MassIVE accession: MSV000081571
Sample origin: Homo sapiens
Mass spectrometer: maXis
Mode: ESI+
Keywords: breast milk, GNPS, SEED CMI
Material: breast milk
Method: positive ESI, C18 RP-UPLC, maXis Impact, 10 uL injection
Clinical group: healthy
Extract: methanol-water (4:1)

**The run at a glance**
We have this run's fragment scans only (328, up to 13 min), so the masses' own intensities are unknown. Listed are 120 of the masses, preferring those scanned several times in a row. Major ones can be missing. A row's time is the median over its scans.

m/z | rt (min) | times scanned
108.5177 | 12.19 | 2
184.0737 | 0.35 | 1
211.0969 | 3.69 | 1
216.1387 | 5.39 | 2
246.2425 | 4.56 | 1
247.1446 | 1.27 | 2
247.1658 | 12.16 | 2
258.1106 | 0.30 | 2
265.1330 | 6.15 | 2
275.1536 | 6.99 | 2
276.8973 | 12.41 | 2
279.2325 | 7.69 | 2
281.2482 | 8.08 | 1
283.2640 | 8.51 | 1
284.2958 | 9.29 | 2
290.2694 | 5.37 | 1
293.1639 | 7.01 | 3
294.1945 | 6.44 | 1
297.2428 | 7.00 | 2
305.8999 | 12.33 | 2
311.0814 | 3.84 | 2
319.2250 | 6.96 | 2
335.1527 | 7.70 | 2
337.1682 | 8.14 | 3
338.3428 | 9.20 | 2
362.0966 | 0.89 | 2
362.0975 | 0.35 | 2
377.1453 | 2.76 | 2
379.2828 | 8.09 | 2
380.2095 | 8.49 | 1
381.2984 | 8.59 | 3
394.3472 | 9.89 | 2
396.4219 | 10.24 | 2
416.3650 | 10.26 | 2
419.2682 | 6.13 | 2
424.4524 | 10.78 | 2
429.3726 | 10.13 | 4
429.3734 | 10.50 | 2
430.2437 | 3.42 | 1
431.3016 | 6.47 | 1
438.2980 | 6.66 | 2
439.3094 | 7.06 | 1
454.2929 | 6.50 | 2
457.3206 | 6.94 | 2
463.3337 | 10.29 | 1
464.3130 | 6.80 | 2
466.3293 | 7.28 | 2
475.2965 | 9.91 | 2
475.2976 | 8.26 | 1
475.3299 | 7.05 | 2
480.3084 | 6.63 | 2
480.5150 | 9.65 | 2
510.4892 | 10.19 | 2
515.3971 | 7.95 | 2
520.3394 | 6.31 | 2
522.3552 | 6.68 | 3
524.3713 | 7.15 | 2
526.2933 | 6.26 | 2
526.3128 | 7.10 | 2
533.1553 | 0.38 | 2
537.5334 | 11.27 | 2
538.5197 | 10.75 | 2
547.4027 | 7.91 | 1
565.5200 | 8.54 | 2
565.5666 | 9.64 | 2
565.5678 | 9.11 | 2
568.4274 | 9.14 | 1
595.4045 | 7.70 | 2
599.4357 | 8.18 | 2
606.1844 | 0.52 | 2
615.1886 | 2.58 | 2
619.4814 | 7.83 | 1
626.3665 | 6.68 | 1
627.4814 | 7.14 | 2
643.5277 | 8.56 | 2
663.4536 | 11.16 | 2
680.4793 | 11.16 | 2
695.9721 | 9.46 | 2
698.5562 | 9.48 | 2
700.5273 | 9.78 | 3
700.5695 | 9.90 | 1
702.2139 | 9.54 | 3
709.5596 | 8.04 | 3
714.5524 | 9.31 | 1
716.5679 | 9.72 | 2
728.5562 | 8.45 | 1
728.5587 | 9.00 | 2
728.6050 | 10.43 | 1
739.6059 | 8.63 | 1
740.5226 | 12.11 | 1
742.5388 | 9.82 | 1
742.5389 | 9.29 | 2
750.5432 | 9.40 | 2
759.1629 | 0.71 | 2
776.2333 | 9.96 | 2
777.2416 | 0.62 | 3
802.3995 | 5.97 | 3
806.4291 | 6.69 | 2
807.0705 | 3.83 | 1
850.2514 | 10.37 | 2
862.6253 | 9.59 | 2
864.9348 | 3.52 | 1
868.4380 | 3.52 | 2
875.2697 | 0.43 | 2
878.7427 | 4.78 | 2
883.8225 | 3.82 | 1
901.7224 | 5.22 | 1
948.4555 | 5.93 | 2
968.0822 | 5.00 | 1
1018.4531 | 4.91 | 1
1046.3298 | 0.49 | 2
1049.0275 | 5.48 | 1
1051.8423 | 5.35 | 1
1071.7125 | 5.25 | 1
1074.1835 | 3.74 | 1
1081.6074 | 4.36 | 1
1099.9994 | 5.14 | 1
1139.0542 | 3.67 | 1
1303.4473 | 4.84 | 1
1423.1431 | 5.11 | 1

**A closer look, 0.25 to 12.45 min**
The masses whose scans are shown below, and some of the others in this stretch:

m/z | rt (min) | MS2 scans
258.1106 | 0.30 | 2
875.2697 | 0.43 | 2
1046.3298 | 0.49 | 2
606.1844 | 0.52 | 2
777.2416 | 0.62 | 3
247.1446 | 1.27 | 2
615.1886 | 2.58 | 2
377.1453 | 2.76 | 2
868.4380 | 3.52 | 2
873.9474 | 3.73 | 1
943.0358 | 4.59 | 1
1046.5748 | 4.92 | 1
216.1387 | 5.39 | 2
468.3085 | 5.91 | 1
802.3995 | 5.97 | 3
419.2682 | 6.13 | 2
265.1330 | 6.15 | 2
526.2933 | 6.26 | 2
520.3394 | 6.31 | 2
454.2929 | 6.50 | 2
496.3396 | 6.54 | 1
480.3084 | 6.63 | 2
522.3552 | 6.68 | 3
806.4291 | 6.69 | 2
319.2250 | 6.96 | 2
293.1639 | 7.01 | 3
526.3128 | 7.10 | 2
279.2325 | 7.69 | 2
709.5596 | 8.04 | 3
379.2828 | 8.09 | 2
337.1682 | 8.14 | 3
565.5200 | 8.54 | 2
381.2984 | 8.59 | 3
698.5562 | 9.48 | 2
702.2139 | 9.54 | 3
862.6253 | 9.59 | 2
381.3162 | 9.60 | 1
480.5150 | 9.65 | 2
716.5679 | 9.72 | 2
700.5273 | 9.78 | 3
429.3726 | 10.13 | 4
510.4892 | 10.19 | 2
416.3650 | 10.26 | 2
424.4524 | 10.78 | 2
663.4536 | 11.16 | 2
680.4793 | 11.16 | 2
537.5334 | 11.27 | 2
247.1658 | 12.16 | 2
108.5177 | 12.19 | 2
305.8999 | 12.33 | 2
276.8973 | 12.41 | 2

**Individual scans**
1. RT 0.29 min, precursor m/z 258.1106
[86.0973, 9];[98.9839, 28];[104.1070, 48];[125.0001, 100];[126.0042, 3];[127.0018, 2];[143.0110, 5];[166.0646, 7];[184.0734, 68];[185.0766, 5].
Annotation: Losses: C3H6O2 (methyl acetate or propionic acid) to 184.0734. Marker ions: 184.0734 phosphocholine head group, 104.1070 choline. Formula C8H20NO6P, ion [M+H]+. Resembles Glycero-3-phosphocholine (C[N+](C)(C)CCOP(=O)([O-])OCC(O)CO) but not peak for peak; possibly an isomer. The isomer LPE O-3:0 (CCCOCC(O)COP(=O)(O)OCCN) fits about as well.

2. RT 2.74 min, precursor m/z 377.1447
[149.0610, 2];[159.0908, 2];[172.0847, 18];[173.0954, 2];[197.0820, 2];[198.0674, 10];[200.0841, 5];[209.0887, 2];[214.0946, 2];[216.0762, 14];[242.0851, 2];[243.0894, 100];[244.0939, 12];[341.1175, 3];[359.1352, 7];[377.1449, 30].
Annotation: Fragment formulas: 359.1352 C17H19N4O5+, 216.0762 C11H10N3O2+, 198.0674 C11H8N3O+. [M+H]+ of C17H20N4O6: Riboflavin, Cc1cc2nc3c(=O)[nH]c(=O)nc-3n(CC(O)C(O)C(O)CO)c2cc1C.
Chance of each structure for C17H20N4O6 [M+H]+:
- Riboflavin, Cc1cc2nc3c(=O)[nH]c(=O)nc-3n(CC(O)C(O)C(O)CO)c2cc1C: 93%
- something else: 7%

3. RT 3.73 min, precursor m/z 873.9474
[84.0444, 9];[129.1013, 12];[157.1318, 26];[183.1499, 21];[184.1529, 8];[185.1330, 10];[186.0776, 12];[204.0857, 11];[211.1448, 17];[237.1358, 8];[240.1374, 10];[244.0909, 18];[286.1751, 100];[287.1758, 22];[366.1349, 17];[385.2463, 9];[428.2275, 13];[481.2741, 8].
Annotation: Fragments with one fitting formula: 84.0444 C4H6NO+. Formula: undetermined. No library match.

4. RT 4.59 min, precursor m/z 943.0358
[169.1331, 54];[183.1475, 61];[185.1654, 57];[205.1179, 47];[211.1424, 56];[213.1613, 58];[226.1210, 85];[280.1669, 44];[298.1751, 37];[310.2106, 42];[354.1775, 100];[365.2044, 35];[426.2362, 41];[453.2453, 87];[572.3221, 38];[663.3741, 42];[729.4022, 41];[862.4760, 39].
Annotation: Formula: undetermined. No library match.

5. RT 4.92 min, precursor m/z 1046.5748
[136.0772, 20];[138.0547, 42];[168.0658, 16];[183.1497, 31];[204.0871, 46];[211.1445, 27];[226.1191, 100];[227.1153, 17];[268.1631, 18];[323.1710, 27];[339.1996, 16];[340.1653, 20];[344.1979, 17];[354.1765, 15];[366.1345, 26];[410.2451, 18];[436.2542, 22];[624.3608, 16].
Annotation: Formula: undetermined. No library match.

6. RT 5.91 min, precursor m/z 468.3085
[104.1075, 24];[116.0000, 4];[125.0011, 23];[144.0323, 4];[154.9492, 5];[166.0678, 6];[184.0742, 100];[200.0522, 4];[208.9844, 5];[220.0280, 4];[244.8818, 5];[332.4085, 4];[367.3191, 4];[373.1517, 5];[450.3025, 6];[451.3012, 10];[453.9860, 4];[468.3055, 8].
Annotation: Fragment formulas: 184.0742 C5H15NO4P+, 125.0011 C2H6O4P+, 104.1075 C5H14NO+. Level 3: LPC 14:0 | C22H46NO7P | [M+H]+.

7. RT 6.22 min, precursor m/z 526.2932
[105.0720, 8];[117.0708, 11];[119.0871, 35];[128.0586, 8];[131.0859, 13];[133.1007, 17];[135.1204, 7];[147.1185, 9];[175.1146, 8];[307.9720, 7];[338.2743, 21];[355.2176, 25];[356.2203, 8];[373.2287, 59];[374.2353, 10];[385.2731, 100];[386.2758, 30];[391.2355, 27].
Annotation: Assigned product ions: 374.2353 C22H32NO4+, 133.1007 C10H13+, 131.0859 C10H11+, 117.0708 C9H9+. lysophosphatidylethanolamine; LPE 22:6; C27H44NO7P; [M+H]+.

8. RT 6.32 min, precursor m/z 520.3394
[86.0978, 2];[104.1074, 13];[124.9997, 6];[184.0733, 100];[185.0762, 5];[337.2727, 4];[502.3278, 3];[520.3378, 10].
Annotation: Fragments: 184.0733 C5H15NO4P+, 124.9997 C2H6O4P+, 104.1074 C5H14NO+. Level 3: LPC 18:2 | C26H50NO7P | [M+H]+.

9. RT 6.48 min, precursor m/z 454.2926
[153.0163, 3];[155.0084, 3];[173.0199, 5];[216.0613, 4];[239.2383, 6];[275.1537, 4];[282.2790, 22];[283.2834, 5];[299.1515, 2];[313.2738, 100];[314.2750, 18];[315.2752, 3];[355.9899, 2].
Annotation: Assigned ions: 313.2738 C19H37O3+, 282.2790 C18H36NO+, 239.2383 C16H31O+. Lipid: LPE 16:0 (C21H44NO7P, [M+H]+).

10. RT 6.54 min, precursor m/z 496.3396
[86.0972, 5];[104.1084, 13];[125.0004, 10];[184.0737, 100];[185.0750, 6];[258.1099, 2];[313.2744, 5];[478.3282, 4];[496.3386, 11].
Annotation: Assigned ions: 313.2744 C19H37O3+, 184.0737 C5H15NO4P+, 125.0004 C2H6O4P+. Lipid: LPC 16:0 (C24H50NO7P, [M+H]+). The spectrum gives chain length, not branching or attachment site.

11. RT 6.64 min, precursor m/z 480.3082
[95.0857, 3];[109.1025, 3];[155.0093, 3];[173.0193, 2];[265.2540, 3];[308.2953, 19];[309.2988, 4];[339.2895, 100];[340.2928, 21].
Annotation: Assigned ions: 339.2895 C21H39O3+, 308.2953 C20H38NO+. LPE 18:1, C23H46NO7P, [M+H]+; lysophosphatidylethanolamine by its class-specific fragments.

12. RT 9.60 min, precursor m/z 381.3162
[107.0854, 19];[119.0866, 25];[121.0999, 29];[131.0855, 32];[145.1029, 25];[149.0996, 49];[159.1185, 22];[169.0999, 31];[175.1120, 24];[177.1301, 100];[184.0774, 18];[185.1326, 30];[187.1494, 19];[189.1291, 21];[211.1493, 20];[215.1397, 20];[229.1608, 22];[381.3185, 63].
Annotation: Fragments with one fitting formula: 131.0855 C10H11+, 119.0866 C9H11+, 107.0854 C8H11+. Formula: undetermined. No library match.

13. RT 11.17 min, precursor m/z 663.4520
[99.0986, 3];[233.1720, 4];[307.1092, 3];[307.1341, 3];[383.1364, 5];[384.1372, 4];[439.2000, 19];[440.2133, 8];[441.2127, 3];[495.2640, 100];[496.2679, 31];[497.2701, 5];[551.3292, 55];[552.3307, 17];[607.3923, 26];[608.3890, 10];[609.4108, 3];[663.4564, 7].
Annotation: The precursor loses C4H8 (butene) to 607.3923. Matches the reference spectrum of Tris(2,4-di-tert-butylphenyl)phosphate. Formula C42H63O4P, ion [M+H]+, structure CC(C)(C)c1ccc(OP(=O)(Oc2ccc(C(C)(C)C)cc2C(C)(C)C)Oc2ccc(C(C)(C)C)cc2C(C)(C)C)c(C(C)(C)C)c1.

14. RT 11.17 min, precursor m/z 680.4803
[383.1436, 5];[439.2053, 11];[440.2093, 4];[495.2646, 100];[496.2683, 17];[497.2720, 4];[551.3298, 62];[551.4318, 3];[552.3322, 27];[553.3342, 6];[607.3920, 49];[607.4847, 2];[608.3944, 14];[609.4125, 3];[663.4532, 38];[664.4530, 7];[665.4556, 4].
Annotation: Comes out with scan 13, and together they fit one molecule, C42H63O4P, as [M+H]+ there and [M+NH4]+ here. Losses from the precursor: NH3 to 663.4532. Assigned product ions: 607.3920 C38H56O4P+, 551.3298 C34H48O4P+, 495.2646 C30H40O4P+. Likely Tris(2,4-di-tert-butylphenyl)phosphate, CC(C)(C)c1ccc(OP(=O)(Oc2ccc(C(C)(C)C)cc2C(C)(C)C)Oc2ccc(C(C)(C)C)cc2C(C)(C)C)c(C(C)(C)C)c1 (C42H63O4P, [M+NH4]+).
Chance of each structure for C42H63O4P [M+NH4]+:
- Tris(2,4-di-tert-butylphenyl)phosphate, CC(C)(C)c1ccc(OP(=O)(Oc2ccc(C(C)(C)C)cc2C(C)(C)C)Oc2ccc(C(C)(C)C)cc2C(C)(C)C)c(C(C)(C)C)c1: 84%
- something else: 16%

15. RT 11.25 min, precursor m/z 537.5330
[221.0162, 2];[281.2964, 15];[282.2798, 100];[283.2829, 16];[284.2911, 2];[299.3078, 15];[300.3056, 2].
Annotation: Assigned ions: 299.3078 C18H39N2O+, 282.2798 C18H36NO+, 281.2964 C18H37N2+. Tentatively N-[2-(hexadecanoylamino)ethyl]hexadecanamide, CCCCCCCCCCCCCCCC(=O)NCCNC(=O)CCCCCCCCCCCCCCC or a related isomer (C34H68N2O2, [M+H]+).

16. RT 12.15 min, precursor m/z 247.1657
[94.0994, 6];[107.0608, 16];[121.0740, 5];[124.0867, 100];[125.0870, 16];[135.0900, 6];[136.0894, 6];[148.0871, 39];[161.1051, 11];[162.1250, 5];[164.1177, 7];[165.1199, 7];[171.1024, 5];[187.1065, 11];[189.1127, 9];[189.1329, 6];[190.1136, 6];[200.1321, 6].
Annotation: Fragment formulas: 189.1127 C9H17O4+, 107.0608 C6H7N2+. Tentative composition C11H23N2O4+. Much of the strong signal is not assigned to this ion.

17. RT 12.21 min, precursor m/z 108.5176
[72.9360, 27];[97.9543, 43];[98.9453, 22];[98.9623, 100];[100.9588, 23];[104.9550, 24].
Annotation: Likely inorganic or metal-containing ion.

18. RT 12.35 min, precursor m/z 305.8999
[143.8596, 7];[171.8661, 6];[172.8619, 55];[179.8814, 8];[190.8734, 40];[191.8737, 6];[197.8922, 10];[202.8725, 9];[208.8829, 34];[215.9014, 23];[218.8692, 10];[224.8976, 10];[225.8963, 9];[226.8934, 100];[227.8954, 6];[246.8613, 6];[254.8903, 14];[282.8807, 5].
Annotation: Likely inorganic or metal-containing ion.

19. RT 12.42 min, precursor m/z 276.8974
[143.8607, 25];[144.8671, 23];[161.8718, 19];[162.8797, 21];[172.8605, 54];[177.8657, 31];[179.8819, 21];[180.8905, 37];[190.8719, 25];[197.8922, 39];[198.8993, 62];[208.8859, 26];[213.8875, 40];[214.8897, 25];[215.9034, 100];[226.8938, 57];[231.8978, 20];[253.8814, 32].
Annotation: Likely inorganic or metal-containing ion.

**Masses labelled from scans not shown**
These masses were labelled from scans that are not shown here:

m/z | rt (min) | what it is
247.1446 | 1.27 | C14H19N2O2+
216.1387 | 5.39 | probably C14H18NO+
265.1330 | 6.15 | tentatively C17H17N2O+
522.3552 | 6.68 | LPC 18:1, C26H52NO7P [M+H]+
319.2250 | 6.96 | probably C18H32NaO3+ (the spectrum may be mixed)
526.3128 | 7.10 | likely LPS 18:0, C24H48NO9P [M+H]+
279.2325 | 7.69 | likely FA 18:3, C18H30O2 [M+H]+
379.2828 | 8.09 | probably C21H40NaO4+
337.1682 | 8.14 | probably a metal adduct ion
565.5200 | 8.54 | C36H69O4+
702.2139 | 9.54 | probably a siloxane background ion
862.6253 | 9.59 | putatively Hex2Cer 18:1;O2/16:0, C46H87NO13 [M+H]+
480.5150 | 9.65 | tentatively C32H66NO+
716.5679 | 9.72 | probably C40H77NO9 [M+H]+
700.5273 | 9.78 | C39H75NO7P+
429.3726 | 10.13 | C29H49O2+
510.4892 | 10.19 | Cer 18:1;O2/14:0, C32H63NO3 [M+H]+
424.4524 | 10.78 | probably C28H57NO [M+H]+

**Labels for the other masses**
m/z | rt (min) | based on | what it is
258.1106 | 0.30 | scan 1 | tentatively Glycero-3-phosphocholine or an isomer, C8H20NO6P [M+H]+
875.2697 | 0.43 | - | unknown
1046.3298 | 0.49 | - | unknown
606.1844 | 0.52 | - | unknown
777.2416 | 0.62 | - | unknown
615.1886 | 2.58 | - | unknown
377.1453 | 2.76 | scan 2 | Riboflavin, C17H20N4O6 [M+H]+
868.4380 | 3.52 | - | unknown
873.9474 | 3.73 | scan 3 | unknown
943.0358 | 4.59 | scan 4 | unknown
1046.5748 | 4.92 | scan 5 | unknown
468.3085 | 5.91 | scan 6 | LPC 14:0, C22H46NO7P [M+H]+
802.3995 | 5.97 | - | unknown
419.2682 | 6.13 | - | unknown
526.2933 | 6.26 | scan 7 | LPE 22:6, C27H44NO7P [M+H]+
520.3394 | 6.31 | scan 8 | LPC 18:2, C26H50NO7P [M+H]+
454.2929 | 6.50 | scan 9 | LPE 16:0, C21H44NO7P [M+H]+
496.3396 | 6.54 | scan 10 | LPC 16:0, C24H50NO7P [M+H]+
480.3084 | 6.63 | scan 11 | LPE 18:1, C23H46NO7P [M+H]+
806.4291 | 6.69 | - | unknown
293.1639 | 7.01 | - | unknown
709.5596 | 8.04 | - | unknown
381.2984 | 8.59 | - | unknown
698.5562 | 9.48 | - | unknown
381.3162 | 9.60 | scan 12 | unknown
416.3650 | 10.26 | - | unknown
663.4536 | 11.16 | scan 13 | putatively Tris(2,4-di-tert-butylphenyl)phosphate, C42H63O4P [M+H]+, usually a lab contaminant
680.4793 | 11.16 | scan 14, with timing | probably [M+NH4]+ of the molecule that gives 663.4536 (putatively Tris(2,4-di-tert-butylphenyl)phosphate), usually a lab contaminant
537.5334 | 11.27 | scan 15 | tentatively N-[2-(hexadecanoylamino)ethyl]hexadecanamide or an isomer, C34H68N2O2 [M+H]+, usually a lab contaminant
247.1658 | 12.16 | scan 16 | tentatively C11H23N2O4+ (the spectrum may be mixed)
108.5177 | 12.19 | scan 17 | probably an inorganic or metal-containing ion
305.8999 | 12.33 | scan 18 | probably an inorganic or metal-containing ion
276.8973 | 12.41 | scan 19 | probably an inorganic or metal-containing ion

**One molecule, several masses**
- At 11.16 min, 2 masses probably come from one molecule, putatively Tris(2,4-di-tert-butylphenyl)phosphate (C42H63O4P), usually a lab contaminant: 663.4536 [M+H]+ and 680.4793 [M+NH4]+.